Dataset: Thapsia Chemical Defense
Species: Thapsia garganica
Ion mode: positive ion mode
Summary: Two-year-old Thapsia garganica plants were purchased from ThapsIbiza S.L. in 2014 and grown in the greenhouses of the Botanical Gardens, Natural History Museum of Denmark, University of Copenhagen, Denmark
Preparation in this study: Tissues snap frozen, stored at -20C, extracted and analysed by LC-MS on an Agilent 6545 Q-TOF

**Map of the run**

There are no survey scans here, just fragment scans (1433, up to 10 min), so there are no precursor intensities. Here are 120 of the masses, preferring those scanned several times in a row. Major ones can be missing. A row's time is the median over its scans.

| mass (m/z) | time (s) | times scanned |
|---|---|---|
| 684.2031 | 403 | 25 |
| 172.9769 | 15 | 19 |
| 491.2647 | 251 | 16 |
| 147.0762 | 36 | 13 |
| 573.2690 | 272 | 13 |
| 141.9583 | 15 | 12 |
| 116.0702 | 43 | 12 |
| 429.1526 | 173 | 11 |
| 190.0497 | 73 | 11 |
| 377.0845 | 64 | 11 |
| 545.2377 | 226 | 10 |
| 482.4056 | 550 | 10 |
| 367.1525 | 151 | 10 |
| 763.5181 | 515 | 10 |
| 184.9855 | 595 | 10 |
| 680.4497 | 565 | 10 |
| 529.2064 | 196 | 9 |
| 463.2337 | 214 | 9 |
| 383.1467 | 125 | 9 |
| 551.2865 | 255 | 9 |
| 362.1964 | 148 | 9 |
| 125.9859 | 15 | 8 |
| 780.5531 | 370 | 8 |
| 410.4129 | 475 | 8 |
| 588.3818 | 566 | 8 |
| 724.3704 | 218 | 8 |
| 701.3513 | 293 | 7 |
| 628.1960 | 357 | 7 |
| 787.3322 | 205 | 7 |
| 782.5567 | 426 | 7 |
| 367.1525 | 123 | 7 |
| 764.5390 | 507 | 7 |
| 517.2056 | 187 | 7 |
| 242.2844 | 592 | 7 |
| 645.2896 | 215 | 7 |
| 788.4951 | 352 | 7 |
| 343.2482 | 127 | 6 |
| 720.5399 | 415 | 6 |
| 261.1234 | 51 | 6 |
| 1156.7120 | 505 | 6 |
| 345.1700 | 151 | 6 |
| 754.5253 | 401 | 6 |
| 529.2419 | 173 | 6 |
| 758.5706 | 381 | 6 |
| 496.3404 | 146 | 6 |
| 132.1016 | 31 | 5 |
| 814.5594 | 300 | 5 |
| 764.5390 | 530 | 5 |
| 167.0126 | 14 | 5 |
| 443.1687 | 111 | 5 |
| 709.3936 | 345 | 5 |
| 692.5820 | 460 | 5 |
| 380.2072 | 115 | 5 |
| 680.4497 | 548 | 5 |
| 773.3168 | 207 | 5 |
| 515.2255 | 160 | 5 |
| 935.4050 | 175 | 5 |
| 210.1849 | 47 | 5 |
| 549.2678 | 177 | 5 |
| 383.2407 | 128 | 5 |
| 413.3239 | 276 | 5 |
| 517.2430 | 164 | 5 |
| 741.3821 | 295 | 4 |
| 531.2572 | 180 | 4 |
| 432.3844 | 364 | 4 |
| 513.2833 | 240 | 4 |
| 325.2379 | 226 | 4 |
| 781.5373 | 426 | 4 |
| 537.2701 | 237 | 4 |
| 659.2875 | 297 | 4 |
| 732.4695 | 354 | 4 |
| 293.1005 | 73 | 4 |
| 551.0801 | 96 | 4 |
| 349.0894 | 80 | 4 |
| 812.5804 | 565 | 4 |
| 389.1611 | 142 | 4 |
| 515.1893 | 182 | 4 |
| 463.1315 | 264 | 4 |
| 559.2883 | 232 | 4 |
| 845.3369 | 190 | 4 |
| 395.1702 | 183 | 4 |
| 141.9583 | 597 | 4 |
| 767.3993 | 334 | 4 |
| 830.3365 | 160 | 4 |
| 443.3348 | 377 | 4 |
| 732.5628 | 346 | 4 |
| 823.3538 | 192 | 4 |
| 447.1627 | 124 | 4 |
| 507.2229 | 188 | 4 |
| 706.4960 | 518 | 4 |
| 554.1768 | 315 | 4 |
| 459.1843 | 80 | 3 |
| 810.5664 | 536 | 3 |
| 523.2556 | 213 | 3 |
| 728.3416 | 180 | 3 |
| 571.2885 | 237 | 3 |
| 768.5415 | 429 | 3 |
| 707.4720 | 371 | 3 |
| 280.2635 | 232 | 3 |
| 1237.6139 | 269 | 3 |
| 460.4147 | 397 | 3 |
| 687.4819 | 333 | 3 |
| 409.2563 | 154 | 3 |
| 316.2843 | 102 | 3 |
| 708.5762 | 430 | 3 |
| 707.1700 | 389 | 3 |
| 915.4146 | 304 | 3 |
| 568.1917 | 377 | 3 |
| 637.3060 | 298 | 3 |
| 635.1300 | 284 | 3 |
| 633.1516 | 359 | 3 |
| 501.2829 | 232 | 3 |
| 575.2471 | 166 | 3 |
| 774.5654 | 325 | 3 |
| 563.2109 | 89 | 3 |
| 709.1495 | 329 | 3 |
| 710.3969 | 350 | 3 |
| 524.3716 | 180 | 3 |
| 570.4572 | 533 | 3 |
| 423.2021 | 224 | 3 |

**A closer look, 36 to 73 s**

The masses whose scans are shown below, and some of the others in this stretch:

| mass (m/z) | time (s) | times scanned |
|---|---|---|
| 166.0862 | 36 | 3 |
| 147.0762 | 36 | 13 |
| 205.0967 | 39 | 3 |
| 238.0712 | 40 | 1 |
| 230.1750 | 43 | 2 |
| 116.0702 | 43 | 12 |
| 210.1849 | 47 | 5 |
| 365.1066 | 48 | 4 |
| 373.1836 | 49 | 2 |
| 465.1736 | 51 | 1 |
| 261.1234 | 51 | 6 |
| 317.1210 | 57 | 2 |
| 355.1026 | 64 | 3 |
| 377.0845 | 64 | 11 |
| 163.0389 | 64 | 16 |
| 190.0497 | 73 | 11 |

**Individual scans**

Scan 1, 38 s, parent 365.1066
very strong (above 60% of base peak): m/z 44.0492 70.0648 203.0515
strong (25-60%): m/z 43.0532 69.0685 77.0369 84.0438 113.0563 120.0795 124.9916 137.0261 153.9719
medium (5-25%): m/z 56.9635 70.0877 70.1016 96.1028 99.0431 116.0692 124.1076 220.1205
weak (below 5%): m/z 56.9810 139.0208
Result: By mass alone: 84.0438 C4H6NO+, 70.0648 C4H8N+, 44.0492 C2H6N+, 43.0532 C3H7+. Formula: undetermined. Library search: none.

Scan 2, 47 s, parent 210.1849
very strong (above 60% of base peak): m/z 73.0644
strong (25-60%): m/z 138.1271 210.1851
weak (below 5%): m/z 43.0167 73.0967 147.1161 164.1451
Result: The ion is C13H24NO+.
Peak assignments: 73.0644 C4H9O+ | 138.1271 C9H16N+ (C4H8O lost) | 210.1851 C13H24NO+ precursor

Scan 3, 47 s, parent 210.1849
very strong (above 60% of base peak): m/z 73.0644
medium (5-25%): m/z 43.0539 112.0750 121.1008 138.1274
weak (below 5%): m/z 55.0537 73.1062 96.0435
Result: The ion is C13H24NO+.
Peak assignments: 43.0539 C3H7+ | 73.0644 C4H9O+ | 112.0750 C6H10NO+ (C7H14 lost) | 121.1008 C9H13+ (C4H11NO lost) | 138.1274 C9H16N+ (C4H8O lost)

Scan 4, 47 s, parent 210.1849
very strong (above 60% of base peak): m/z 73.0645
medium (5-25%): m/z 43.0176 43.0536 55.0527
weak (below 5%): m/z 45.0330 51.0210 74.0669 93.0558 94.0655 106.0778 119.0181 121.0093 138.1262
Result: The ion is C13H24NO+.
Peak assignments: 43.0176 C2H3O+ | 43.0536 C3H7+ | 73.0645 C4H9O+

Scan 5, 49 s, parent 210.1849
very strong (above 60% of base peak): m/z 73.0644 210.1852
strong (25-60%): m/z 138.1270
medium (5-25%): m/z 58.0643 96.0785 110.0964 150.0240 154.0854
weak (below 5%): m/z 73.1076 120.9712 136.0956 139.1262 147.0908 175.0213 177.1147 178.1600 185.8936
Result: The ion is C13H24NO+.
Peak assignments: 58.0643 C3H8N+ | 73.0644 C4H9O+ | 110.0964 C7H12N+ | 138.1270 C9H16N+ (C4H8O lost) | 210.1852 C13H24NO+ precursor

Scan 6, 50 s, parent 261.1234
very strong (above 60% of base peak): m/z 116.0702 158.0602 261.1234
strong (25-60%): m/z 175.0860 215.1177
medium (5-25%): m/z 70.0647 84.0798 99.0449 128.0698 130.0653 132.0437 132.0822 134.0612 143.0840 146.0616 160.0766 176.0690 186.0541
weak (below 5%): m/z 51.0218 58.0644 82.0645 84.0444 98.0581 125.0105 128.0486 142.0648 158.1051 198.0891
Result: C14H17N2O3+; most likely C14H16N2O3 as [M+H]+. No structure assigned.
Candidates for C14H16N2O3 [M+H]+, with the chance of each: 13% CC1(C)NC(C(=O)O)CC12C(O)=Nc1ccccc12 (in silico) | 5% CCC1NC(C(=O)O)CC12C(=O)Nc1ccccc12 (in silico) | 82% not listed
Peak assignments: 70.0647 C4H8N+ | 84.0444 C4H6NO+ | 84.0798 C5H10N+ | 116.0702 C5H10NO2+ | 128.0486 C9H6N+ | 128.0698 C6H10NO2+ | 130.0653 C9H8N+ | 132.0437 C8H6NO+ | 142.0648 C10H8N+ | 158.0602 C10H8NO+ | 175.0860 C10H11N2O+ (C4H6O2 lost) | 186.0541 C11H8NO2+ (C3H9NO lost) | 215.1177 C13H15N2O+ (CH2O2 lost) | 261.1234 C14H17N2O3+ precursor

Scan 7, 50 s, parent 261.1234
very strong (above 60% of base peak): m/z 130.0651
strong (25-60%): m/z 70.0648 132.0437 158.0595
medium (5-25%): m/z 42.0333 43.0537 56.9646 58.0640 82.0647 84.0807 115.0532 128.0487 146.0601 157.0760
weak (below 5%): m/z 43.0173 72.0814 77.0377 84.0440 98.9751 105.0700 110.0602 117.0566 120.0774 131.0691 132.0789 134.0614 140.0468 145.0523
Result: C14H17N2O3+; most likely C14H16N2O3 as [M+H]+. No structure assigned.
Peak assignments: 42.0333 C2H4N+ | 43.0537 C3H7+ | 70.0648 C4H8N+ | 82.0647 C5H8N+ | 84.0807 C5H10N+ | 115.0532 C9H7+ | 128.0487 C9H6N+ | 130.0651 C9H8N+ | 132.0437 C8H6NO+ | 146.0601 C9H8NO+ | 157.0760 C10H9N2+ | 158.0595 C10H8NO+

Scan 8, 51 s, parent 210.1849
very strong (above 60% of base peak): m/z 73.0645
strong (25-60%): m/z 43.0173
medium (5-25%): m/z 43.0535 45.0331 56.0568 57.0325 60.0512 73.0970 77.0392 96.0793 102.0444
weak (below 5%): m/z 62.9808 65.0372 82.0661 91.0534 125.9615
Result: The ion is C13H24NO+.
Peak assignments: 43.0173 C2H3O+ | 43.0535 C3H7+ | 45.0331 C2H5O+ | 57.0325 C3H5O+ | 73.0645 C4H9O+ | 77.0392 C6H5+ | 91.0534 C7H7+

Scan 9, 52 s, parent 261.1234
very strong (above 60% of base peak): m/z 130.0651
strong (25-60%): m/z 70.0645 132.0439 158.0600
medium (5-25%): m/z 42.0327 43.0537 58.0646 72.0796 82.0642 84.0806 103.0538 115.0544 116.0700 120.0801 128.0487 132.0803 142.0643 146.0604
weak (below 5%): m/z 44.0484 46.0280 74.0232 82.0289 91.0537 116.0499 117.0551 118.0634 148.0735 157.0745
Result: C14H17N2O3+; most likely C14H16N2O3 as [M+H]+. No structure assigned.
Peak assignments: 43.0537 C3H7+ | 46.0280 CH4NO+ | 58.0646 C3H8N+ | 70.0645 C4H8N+ | 82.0642 C5H8N+ | 84.0806 C5H10N+ | 91.0537 C7H7+ | 103.0538 C8H7+ | 115.0544 C9H7+ | 116.0499 C8H6N+ | 116.0700 C5H10NO2+ | 117.0551 C5H9O3+ | 120.0801 C8H10N+ | 128.0487 C9H6N+ | 130.0651 C9H8N+ | 132.0439 C8H6NO+ | 132.0803 C9H10N+ | 142.0643 C10H8N+ | 146.0604 C9H8NO+ | 158.0600 C10H8NO+

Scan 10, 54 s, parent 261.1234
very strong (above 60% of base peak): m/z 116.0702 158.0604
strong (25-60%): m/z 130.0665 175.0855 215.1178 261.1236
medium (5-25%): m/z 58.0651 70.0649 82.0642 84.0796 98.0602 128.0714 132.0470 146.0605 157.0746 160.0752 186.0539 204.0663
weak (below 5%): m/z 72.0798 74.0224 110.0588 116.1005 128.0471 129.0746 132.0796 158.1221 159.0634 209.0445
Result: The ion is C14H17N2O3+. Class: Carboxylic acids and derivatives.
Peak assignments: 58.0651 C3H8N+ | 70.0649 C4H8N+ | 82.0642 C5H8N+ | 98.0602 C5H8NO+ | 116.0702 C5H10NO2+ | 146.0605 C9H8NO+ | 158.0604 C10H8NO+ | 160.0752 C10H10NO+ | 175.0855 C10H11N2O+ (C4H6O2 lost) | 186.0539 C11H8NO2+ (C3H9NO lost) | 215.1178 C13H15N2O+ (CH2O2 lost) | 261.1236 C14H17N2O3+ precursor

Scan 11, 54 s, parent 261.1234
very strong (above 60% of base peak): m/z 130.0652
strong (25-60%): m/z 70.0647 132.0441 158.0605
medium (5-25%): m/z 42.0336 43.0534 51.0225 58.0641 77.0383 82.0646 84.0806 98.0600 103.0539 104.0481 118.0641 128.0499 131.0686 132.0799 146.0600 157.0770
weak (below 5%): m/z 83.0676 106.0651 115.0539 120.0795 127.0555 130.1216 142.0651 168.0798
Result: C14H17N2O3+; most likely C14H16N2O3 as [M+H]+. No structure assigned.
Peak assignments: 42.0336 C2H4N+ | 43.0534 C3H7+ | 51.0225 C4H3+ | 58.0641 C3H8N+ | 70.0647 C4H8N+ | 77.0383 C6H5+ | 82.0646 C5H8N+ | 84.0806 C5H10N+ | 98.0600 C5H8NO+ | 103.0539 C8H7+ | 118.0641 C8H8N+ | 128.0499 C9H6N+ | 130.0652 C9H8N+ | 132.0441 C8H6NO+ | 132.0799 C9H10N+ | 146.0600 C9H8NO+ | 158.0605 C10H8NO+

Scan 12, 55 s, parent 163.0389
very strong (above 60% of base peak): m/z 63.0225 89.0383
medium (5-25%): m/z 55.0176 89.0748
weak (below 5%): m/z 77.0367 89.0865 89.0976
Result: The ion is C9H7O3+.
Peak assignments: 55.0176 C3H3O+ | 63.0225 C5H3+ | 89.0383 C7H5+ (C2H2O3 lost)

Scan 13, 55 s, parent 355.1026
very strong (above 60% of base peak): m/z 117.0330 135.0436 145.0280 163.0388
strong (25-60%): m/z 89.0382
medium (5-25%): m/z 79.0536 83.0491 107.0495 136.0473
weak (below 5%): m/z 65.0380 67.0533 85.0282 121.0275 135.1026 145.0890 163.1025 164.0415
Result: C16H18O9, seen as [M+H]+. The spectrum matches Chlorogenic Acid, O=C(C=Cc1ccc(O)c(O)c1)OC1CC(O)(C(=O)O)CC(O)C1O (MSI level 2). Could also be Cryptochlorogenic acid (O=C(C=Cc1ccc(O)c(O)c1)OC1C(O)CC(O)(C(=O)O)CC1O).
Peak assignments: 65.0380 C5H5+ | 67.0533 C5H7+ | 79.0536 C6H7+ | 83.0491 C5H7O+ | 85.0282 C4H5O2+ | 89.0382 C7H5+ | 107.0495 C7H7O+ | 117.0330 C8H5O+ | 135.0436 C8H7O2+ | 145.0280 C9H5O2+ | 163.0388 C9H7O3+

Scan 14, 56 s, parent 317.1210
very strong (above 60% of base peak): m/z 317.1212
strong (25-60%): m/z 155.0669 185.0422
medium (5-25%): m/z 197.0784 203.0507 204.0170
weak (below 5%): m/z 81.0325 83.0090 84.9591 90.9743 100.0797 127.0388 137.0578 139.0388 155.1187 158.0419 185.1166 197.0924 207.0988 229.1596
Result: C12H22NaO8+; most likely C12H22O8 as [M+Na]+. No structure assigned.
Peak assignments: 81.0325 C5H5O+ | 127.0388 C6H7O3+ | 137.0578 C6H10NaO2+ | 155.0669 C6H12NaO3+ | 185.0422 C6H10NaO5+ | 197.0784 C8H14NaO4+ | 207.0988 C10H16NaO3+ | 317.1212 C12H22NaO8+ precursor

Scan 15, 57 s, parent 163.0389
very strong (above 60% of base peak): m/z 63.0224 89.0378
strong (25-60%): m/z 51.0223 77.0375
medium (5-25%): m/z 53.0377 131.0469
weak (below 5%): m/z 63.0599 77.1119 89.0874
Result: The ion is C9H7O3+.
Peak assignments: 51.0223 C4H3+ | 63.0224 C5H3+ | 77.0375 C6H5+ (C3H2O3 lost) | 89.0378 C7H5+ (C2H2O3 lost)

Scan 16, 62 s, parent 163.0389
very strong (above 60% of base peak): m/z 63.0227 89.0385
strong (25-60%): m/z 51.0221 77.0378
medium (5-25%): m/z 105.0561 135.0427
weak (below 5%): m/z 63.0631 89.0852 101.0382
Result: The ion is C9H7O3+.
Peak assignments: 51.0221 C4H3+ | 63.0227 C5H3+ | 77.0378 C6H5+ (C3H2O3 lost) | 89.0385 C7H5+ (C2H2O3 lost)

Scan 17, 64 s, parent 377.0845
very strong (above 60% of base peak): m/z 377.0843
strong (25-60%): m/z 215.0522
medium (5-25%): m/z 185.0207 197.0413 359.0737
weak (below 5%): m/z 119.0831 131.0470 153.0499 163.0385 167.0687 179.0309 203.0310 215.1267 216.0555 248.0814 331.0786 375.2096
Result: Appears at about the same time as scan 13, and the two masses fit one molecule, C16H18O9, as [M+H]+ there and [M+Na]+ here. Neutral formula C16H18O9 ([M+Na]+); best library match Chlorogenic Acid, SMILES O=C(C=Cc1ccc(O)c(O)c1)OC1CC(O)(C(=O)O)CC(O)C1O. Isomers are not excluded. Class: Organic oxygen compounds > Organooxygen compounds.
Peak assignments: 163.0385 C9H7O3+ caffeoyl acylium | 179.0309 C7H8NaO4+ | 185.0207 C9H6NaO3+ | 197.0413 C7H10NaO5+ | 215.0522 C7H12NaO6+ | 359.0737 C16H16NaO8+ (H2O lost) | 377.0843 C16H18NaO9+ precursor

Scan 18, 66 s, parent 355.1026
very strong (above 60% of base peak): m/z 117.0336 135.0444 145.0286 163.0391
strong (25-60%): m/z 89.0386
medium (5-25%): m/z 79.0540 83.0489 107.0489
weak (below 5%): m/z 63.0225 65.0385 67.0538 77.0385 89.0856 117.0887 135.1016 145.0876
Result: Neutral formula C16H18O9 ([M+H]+); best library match Chlorogenic Acid, SMILES O=C(C=Cc1ccc(O)c(O)c1)OC1CC(O)(C(=O)O)CC(O)C1O. The spectrum does not separate it from Cryptochlorogenic acid (O=C(C=Cc1ccc(O)c(O)c1)OC1C(O)CC(O)(C(=O)O)CC1O). (Organooxygen compounds).
Peak assignments: 63.0225 C5H3+ | 65.0385 C5H5+ | 67.0538 C5H7+ | 77.0385 C6H5+ | 79.0540 C6H7+ | 83.0489 C5H7O+ | 89.0386 C7H5+ | 107.0489 C7H7O+ | 117.0336 C8H5O+ | 135.0444 C8H7O2+ | 145.0286 C9H5O2+ | 163.0391 C9H7O3+

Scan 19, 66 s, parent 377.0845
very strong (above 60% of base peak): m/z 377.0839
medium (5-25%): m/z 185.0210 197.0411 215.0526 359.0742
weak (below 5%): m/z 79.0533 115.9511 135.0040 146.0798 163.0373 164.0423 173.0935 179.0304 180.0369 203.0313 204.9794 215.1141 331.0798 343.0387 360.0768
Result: Appears at about the same time as scan 13, and the two masses fit one molecule, C16H18O9, as [M+H]+ there and [M+Na]+ here. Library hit: Chlorogenic Acid; C16H18O9; [M+Na]+; O=C(C=Cc1ccc(O)c(O)c1)OC1CC(O)(C(=O)O)CC(O)C1O.
Peak assignments: 179.0304 C7H8NaO4+ | 185.0210 C9H6NaO3+ | 197.0411 C7H10NaO5+ | 215.0526 C7H12NaO6+ | 331.0798 C15H16NaO7+ (CH2O2 lost) | 359.0742 C16H16NaO8+ (H2O lost) | 377.0839 C16H18NaO9+ precursor

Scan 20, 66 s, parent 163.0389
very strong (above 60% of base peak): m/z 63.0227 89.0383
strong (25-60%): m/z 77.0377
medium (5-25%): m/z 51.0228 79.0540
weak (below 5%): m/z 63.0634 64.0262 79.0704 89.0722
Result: The ion is C9H7O3+.
Peak assignments: 51.0228 C4H3+ | 63.0227 C5H3+ | 77.0377 C6H5+ (C3H2O3 lost) | 79.0540 C6H7+ (C3O3 lost) | 89.0383 C7H5+ (C2H2O3 lost)

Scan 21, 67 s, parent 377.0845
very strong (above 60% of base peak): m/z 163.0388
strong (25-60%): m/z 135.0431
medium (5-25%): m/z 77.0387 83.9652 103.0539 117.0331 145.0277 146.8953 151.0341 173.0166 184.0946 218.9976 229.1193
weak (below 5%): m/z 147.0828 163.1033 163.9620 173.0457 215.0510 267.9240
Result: Appears at about the same time as scan 13, and the two masses fit one molecule, C16H18O9, as [M+H]+ there and [M+Na]+ here. That would make the ion C16H18NaO9+.
Candidates for C16H18O9 [M+Na]+, with the chance of each: 8% Chlorogenic Acid, O=C(C=Cc1ccc(O)c(O)c1)OC1CC(O)(C(=O)O)CC(O)C1O | 5% 3-O-caffeoyl-2-(2-propyl)-2-hydroxybutanedioic acid, CC(C)C(O)(C(=O)O)C(OC(=O)C=Cc1ccc(O)c(O)c1)C(=O)O | 3% Cryptochlorogenic acid, O=C(C=Cc1ccc(O)c(O)c1)OC1C(O)CC(O)(C(=O)O)CC1O | 84% not listed
Peak assignments: 77.0387 C6H5+ | 103.0539 C8H7+ | 117.0331 C8H5O+ | 135.0431 C8H7O2+ | 145.0277 C9H5O2+ | 163.0388 C9H7O3+ | 215.0510 C7H12NaO6+

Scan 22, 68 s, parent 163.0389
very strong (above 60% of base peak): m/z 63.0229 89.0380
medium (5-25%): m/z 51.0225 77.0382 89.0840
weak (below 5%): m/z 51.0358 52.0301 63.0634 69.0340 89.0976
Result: The ion is C9H7O3+.
Peak assignments: 51.0225 C4H3+ | 63.0229 C5H3+ | 77.0382 C6H5+ (C3H2O3 lost) | 89.0380 C7H5+ (C2H2O3 lost)

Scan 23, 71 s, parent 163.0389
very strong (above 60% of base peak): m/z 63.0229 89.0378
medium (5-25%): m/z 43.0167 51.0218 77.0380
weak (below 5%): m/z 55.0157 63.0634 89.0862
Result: The ion is C9H7O3+.
Peak assignments: 51.0218 C4H3+ | 63.0229 C5H3+ | 77.0380 C6H5+ (C3H2O3 lost) | 89.0378 C7H5+ (C2H2O3 lost)

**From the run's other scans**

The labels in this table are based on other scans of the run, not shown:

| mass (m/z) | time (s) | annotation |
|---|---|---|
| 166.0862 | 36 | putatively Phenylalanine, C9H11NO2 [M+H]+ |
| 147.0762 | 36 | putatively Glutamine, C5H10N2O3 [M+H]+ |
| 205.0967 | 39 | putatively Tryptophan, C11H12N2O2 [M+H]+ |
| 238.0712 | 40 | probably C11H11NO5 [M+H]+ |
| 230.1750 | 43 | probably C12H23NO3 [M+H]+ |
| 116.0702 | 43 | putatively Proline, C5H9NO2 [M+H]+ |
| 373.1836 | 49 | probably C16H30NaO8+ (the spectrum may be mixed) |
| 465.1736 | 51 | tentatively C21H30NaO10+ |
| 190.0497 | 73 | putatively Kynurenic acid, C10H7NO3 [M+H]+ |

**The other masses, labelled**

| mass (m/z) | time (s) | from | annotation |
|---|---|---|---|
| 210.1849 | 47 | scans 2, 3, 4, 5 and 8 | C13H24NO+ |
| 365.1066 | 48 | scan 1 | unlabelled |
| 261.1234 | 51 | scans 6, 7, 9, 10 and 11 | probably C14H16N2O3 [M+H]+ |
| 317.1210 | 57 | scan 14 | probably C12H22O8 [M+Na]+ |
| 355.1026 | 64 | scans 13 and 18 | putatively Chlorogenic Acid or an isomer, C16H18O9 [M+H]+ |
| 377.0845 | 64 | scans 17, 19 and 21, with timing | probably [M+Na]+ of the molecule that gives 355.1026 (putatively Chlorogenic Acid or an isomer) |
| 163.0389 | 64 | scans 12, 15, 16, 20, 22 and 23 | C9H7O3+ |

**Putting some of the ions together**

- At 64 s, 2 masses probably come from one molecule, putatively Chlorogenic Acid or an isomer (C16H18O9): 355.1026 [M+H]+ and 377.0845 [M+Na]+.